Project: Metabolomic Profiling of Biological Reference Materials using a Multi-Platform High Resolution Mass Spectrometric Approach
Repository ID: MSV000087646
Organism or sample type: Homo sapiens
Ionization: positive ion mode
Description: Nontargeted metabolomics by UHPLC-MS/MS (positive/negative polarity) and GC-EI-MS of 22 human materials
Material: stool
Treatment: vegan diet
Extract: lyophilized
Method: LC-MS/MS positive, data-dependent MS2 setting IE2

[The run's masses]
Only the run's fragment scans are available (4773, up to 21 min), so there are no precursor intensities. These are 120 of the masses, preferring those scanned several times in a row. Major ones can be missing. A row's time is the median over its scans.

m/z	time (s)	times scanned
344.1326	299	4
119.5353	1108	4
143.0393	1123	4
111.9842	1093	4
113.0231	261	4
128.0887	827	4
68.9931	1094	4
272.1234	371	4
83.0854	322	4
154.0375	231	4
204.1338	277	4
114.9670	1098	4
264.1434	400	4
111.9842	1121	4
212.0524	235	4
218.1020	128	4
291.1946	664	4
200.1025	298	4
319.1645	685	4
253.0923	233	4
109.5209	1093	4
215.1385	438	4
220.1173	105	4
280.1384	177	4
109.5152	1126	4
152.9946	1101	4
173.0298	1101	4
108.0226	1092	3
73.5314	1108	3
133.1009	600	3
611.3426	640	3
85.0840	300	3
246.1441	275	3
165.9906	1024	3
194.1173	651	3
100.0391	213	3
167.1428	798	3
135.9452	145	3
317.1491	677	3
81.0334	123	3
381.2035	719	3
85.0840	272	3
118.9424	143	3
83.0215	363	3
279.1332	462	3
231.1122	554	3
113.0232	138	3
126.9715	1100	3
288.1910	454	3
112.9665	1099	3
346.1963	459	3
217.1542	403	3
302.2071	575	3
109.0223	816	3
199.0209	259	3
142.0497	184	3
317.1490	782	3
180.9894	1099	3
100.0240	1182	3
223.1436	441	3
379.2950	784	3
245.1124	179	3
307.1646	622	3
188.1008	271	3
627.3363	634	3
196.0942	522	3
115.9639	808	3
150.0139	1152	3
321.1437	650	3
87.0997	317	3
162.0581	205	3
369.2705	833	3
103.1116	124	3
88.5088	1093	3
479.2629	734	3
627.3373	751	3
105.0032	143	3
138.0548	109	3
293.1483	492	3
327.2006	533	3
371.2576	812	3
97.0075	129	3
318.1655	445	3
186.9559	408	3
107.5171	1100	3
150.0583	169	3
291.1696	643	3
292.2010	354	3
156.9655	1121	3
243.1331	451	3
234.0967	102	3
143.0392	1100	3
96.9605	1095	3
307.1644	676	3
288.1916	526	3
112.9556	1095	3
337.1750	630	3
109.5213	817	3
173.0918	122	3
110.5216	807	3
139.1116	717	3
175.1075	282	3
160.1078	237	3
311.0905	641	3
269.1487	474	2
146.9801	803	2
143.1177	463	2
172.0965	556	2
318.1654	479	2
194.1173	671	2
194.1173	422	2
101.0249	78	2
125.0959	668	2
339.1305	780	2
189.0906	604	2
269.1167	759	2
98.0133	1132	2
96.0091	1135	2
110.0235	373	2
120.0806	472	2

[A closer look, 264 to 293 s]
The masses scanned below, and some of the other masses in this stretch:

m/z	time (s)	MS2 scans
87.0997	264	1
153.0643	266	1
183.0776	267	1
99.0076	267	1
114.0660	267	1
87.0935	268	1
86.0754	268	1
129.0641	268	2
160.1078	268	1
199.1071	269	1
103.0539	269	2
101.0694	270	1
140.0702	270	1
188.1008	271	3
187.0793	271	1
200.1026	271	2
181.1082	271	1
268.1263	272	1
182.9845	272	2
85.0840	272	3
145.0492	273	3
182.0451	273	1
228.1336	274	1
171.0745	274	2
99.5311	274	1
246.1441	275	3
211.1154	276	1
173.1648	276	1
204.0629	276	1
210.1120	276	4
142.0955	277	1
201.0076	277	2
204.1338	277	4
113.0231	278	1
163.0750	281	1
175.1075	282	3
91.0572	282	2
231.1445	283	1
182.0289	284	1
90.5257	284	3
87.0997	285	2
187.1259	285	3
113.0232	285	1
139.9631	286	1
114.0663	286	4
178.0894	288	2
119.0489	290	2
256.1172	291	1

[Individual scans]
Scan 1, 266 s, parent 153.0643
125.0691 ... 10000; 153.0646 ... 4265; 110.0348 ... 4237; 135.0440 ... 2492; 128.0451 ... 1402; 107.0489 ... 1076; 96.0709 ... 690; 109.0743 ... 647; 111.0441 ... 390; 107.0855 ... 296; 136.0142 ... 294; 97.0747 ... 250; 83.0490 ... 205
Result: Neutral losses: CO to 125.0691. Small ions: 110.0348 C4H4N3O+, 107.0489 C7H7O+.

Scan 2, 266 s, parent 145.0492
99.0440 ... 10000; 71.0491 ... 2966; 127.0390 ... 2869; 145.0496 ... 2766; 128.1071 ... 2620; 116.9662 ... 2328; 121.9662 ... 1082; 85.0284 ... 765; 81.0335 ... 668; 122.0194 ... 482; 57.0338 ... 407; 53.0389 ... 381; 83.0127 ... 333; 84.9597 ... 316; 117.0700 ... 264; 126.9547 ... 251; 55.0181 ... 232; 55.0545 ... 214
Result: Composition C6H9O4+; not identified further. (p = 1.00).
Assigned peaks: 57.0338 C3H5O+; 71.0491 C4H7O+; 81.0335 C5H5O+; 85.0284 C4H5O2+; 99.0440 C5H7O2+; 127.0390 C6H7O3+; 145.0496 precursor

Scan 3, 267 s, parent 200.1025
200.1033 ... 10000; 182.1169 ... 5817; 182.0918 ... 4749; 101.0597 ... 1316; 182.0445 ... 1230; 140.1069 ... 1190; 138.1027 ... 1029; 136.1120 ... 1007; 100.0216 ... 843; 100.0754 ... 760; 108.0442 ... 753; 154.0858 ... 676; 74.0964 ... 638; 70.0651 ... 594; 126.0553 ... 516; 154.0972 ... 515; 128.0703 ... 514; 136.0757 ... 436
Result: Tentative composition C8H14N3O3+.

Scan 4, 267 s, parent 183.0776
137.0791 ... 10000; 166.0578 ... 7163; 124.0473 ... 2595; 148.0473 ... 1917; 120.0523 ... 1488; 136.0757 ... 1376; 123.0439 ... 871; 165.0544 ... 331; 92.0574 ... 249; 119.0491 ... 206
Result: Small ions: 136.0757 C8H10NO+, 123.0439 C7H7O2+.

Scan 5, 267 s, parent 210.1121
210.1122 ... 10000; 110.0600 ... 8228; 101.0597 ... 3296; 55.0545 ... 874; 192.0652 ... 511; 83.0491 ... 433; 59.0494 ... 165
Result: Composition C11H16NO3+; not identified further. (p = 0.99).
Assigned peaks: 55.0545 C4H7+; 83.0491 C5H7O+; 101.0597 C5H9O2+; 110.0600 C6H8NO+; 210.1122 precursor

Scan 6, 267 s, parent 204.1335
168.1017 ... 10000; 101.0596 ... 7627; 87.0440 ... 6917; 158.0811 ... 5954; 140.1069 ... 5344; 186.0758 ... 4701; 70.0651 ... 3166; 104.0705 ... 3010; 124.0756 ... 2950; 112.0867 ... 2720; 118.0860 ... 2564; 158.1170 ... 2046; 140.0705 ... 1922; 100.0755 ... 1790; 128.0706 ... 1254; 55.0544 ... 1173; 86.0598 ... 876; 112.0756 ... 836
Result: Tentative composition C8H18N3O3+. This scan alone may not settle the call. (p = 0.87).
Assigned peaks: 55.0544 C4H7+; 70.0651 C4H8N+; 86.0598 C4H8NO+; 87.0440 C4H7O2+; 100.0755 C5H10NO+; 101.0596 C5H9O2+; 104.0705 C4H10NO2+; 112.0756 C6H10NO+; 112.0867 C5H10N3+; 118.0860 C5H12NO2+; 124.0756 C7H10NO+; 128.0706 C6H10NO2+; 140.0705 C7H10NO2+; 158.0811 C7H12NO3+

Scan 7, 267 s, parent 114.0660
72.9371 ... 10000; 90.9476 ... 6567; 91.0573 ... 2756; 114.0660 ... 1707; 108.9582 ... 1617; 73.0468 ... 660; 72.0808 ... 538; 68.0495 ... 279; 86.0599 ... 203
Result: Composition C4H8N3O+; not identified further. This scan alone may not settle the call. Some main peaks are unassigned, so the spectrum may be mixed.

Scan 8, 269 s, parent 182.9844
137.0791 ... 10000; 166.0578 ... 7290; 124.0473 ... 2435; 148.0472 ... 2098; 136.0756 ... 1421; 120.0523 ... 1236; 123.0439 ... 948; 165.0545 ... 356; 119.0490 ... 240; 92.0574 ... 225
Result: Unassigned.

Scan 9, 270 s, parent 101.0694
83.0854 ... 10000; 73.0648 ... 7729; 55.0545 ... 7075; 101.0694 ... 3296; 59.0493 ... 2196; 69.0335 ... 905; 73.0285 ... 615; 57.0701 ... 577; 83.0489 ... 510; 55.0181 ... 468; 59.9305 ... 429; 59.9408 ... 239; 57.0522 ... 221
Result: Small ions: 73.0648 C4H9O+, 69.0335 C4H5O+, 59.0493 C3H7O+, 57.0701 C4H9+, 55.0545 C4H7+.

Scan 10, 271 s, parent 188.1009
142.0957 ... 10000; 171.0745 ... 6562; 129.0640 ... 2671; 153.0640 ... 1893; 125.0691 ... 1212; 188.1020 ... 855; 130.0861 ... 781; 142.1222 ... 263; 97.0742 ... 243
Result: Neutral losses: NH3 to 171.0745, H2O + NH3 to 153.0640, CH2O2 to 142.0957. Small ions: 130.0861 C6H12NO2+.

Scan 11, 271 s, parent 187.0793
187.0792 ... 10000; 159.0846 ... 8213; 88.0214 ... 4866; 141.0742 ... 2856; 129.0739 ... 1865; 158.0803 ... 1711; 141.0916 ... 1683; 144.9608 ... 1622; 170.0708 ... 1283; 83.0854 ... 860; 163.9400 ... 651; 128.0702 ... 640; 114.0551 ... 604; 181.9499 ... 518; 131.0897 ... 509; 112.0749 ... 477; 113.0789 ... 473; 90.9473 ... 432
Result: Composition C8H12NO4+; not identified further. The selected precursor is its M+1 isotope peak.

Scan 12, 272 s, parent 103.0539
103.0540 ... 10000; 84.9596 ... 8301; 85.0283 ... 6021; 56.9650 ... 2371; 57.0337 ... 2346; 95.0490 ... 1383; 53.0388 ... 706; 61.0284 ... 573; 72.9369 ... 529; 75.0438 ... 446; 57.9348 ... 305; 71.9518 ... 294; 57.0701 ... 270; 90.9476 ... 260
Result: Composition C8H7+; not identified further. This scan alone may not settle the call. Some main peaks are unassigned, so the spectrum may be mixed.

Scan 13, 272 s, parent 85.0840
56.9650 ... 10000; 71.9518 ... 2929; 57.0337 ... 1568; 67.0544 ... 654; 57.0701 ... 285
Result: Composition C5H10N+; not identified further. The selected precursor is its M+1 isotope peak.

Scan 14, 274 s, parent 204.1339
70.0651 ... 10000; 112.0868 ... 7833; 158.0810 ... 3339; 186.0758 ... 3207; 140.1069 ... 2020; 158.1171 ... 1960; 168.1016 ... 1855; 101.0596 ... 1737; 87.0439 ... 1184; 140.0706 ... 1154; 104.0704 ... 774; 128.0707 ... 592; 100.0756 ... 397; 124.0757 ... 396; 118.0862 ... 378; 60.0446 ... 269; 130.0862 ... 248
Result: Composition C8H18N3O3+; not identified further. This scan alone may not settle the call. (p = 0.92).
Assigned peaks: 70.0651 C4H8N+; 87.0439 C4H7O2+; 101.0596 C5H9O2+; 104.0704 C4H10NO2+; 112.0868 C5H10N3+; 128.0707 C6H10NO2+; 140.0706 C7H10NO2+; 158.0810 C7H12NO3+

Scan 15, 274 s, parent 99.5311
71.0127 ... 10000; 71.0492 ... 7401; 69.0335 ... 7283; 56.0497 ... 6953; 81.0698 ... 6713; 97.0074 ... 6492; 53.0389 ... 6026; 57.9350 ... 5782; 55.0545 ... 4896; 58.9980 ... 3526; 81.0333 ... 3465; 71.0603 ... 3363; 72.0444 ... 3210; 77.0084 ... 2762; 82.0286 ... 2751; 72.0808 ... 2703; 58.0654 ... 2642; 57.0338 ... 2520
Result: No annotation.

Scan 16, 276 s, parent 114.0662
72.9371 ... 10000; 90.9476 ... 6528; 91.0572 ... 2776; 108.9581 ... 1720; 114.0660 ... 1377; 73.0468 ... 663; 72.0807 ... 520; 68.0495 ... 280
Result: Composition C4H8N3O+; not identified further. This scan alone may not settle the call. Some main peaks are unassigned, so the spectrum may be mixed.

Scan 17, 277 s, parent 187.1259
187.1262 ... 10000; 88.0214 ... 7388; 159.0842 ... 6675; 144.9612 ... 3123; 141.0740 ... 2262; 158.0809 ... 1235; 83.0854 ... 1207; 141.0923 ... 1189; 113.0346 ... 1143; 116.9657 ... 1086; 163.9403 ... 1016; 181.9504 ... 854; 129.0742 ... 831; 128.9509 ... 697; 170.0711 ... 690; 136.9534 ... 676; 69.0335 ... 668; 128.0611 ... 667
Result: Tentative composition C9H19N2S+. This scan alone may not settle the call.

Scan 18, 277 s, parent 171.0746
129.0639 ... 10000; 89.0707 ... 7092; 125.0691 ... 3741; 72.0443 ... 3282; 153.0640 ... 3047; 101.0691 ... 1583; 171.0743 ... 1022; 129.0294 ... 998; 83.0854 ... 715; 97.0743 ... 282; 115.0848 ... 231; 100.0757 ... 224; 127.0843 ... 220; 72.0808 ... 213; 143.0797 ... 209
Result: Neutral losses: H2O to 153.0640, C2H2O to 129.0639, CH2O2 to 125.0691. Small ions: 89.0707 C3H9N2O+, 72.0443 C3H6NO+.

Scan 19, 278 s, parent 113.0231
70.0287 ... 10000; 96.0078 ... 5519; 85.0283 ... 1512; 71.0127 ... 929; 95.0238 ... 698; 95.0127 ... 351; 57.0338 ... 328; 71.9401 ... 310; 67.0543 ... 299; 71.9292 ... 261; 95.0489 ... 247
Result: Composition C5H5O3+; not identified further. This scan alone may not settle the call.

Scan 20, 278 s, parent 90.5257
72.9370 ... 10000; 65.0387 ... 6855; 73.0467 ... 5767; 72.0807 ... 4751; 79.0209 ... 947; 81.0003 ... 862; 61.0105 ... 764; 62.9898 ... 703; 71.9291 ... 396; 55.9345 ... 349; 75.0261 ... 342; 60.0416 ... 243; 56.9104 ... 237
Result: Unknown.

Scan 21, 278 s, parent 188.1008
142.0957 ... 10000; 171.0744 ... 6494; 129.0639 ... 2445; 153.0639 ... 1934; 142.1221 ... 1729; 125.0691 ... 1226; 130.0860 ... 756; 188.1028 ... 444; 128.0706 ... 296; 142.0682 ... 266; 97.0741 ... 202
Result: Neutral losses: NH3 to 171.0744, H2O + NH3 to 153.0639, CH2O2 to 142.0957. Small ions: 130.0860 C6H12NO2+.

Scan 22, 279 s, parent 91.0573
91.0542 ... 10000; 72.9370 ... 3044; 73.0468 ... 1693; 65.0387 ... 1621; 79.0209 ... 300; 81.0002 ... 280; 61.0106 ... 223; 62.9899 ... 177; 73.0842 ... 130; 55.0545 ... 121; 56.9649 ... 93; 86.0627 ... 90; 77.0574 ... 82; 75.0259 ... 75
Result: Neutral losses: H2O to 73.0468.

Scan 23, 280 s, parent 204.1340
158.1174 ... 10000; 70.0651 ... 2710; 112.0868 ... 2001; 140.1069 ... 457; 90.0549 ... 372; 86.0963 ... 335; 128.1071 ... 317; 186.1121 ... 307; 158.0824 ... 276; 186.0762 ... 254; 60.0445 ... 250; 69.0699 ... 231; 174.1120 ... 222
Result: Composition C8H18N3O3+; not identified further.

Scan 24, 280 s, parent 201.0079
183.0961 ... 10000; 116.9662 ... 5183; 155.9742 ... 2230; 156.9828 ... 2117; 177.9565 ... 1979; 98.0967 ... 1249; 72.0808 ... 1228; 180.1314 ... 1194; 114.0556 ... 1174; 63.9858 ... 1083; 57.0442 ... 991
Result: Likely inorganic or metal-containing ion. This scan alone may not settle the call. (p = 0.78)

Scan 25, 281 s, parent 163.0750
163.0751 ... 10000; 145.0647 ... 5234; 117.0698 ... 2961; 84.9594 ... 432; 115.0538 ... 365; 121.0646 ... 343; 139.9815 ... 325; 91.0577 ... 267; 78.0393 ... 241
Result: Composition C10H11O2+; not identified further. (p = 1.00).
Assigned peaks: 115.0538 C9H7+; 117.0698 C9H9+; 121.0646 C8H9O+; 145.0647 C10H9O+; 163.0751 precursor

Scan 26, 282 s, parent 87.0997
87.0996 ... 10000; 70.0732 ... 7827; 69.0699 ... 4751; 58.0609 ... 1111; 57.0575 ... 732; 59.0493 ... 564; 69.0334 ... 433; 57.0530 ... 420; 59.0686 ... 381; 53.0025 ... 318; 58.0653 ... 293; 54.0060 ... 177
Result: Composition C5H12N+; not identified further. The selected precursor is its M+1 isotope peak.

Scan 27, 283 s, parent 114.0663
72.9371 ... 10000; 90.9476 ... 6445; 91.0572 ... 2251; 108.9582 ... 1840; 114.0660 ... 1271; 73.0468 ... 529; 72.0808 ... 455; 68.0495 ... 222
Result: Composition C4H8N3O+; not identified further. This scan alone may not settle the call. Some main peaks are unassigned, so the spectrum may be mixed.

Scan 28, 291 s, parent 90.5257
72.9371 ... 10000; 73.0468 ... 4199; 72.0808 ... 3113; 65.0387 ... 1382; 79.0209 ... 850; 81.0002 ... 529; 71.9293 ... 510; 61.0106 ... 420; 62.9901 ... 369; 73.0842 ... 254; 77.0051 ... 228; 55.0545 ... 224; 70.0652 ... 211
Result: Not annotated.

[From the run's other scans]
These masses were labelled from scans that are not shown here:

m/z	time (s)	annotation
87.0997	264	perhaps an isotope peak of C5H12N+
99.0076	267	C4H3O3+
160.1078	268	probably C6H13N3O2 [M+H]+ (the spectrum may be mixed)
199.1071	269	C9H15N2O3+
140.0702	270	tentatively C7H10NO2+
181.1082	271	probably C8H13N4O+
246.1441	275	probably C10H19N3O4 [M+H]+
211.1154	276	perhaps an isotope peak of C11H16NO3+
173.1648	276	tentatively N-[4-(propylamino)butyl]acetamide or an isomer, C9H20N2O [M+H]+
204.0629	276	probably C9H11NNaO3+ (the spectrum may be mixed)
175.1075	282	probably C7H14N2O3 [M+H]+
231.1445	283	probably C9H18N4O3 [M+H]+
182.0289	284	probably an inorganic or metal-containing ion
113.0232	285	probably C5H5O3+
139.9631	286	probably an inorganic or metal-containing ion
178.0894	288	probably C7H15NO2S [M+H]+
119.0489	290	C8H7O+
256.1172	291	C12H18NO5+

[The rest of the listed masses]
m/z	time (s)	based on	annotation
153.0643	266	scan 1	unassigned
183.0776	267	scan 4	unassigned
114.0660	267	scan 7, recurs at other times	probably C4H8N3O+ (the spectrum may be mixed) (perhaps background, or a peak's tail)
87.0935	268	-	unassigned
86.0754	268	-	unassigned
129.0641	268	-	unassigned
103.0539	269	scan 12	probably C8H7+ (the spectrum may be mixed)
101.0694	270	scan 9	unassigned
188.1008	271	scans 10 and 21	unassigned
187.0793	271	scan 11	perhaps an isotope peak of C8H12NO4+
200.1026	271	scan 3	tentatively C8H14N3O3+
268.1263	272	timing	probably [M+Na]+ of the molecule that gives 246.1441 (C10H19N3O4)
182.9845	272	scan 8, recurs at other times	unassigned (perhaps background, or a peak's tail)
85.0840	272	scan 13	perhaps an isotope peak of C5H10N+
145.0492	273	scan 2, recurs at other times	C6H9O4+ (perhaps background, or a peak's tail)
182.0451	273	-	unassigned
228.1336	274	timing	probably [M+H-H2O]+ of the molecule that gives 246.1441 (C10H19N3O4)
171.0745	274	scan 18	unassigned
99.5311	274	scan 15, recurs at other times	unassigned (perhaps background, or a peak's tail)
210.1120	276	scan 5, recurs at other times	C11H16NO3+ (perhaps background, or a peak's tail)
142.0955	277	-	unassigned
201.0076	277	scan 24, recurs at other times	probably an inorganic or metal-containing ion (perhaps background, or a peak's tail)
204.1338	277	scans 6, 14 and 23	tentatively C8H18N3O3+
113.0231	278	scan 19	probably C5H5O3+
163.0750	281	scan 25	C10H11O2+
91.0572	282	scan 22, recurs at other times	unassigned (perhaps background, or a peak's tail)
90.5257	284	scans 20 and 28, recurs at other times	unassigned (perhaps background, or a peak's tail)
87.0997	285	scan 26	perhaps an isotope peak of C5H12N+
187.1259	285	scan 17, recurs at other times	tentatively C9H19N2S+ (perhaps background, or a peak's tail)
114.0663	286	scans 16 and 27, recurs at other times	probably C4H8N3O+ (the spectrum may be mixed) (perhaps background, or a peak's tail)

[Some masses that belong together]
- At 275 s, 3 masses probably come from one molecule, C10H19N3O4: 246.1441 [M+H]+, 268.1263 [M+Na]+ and 228.1336 [M+H-H2O]+.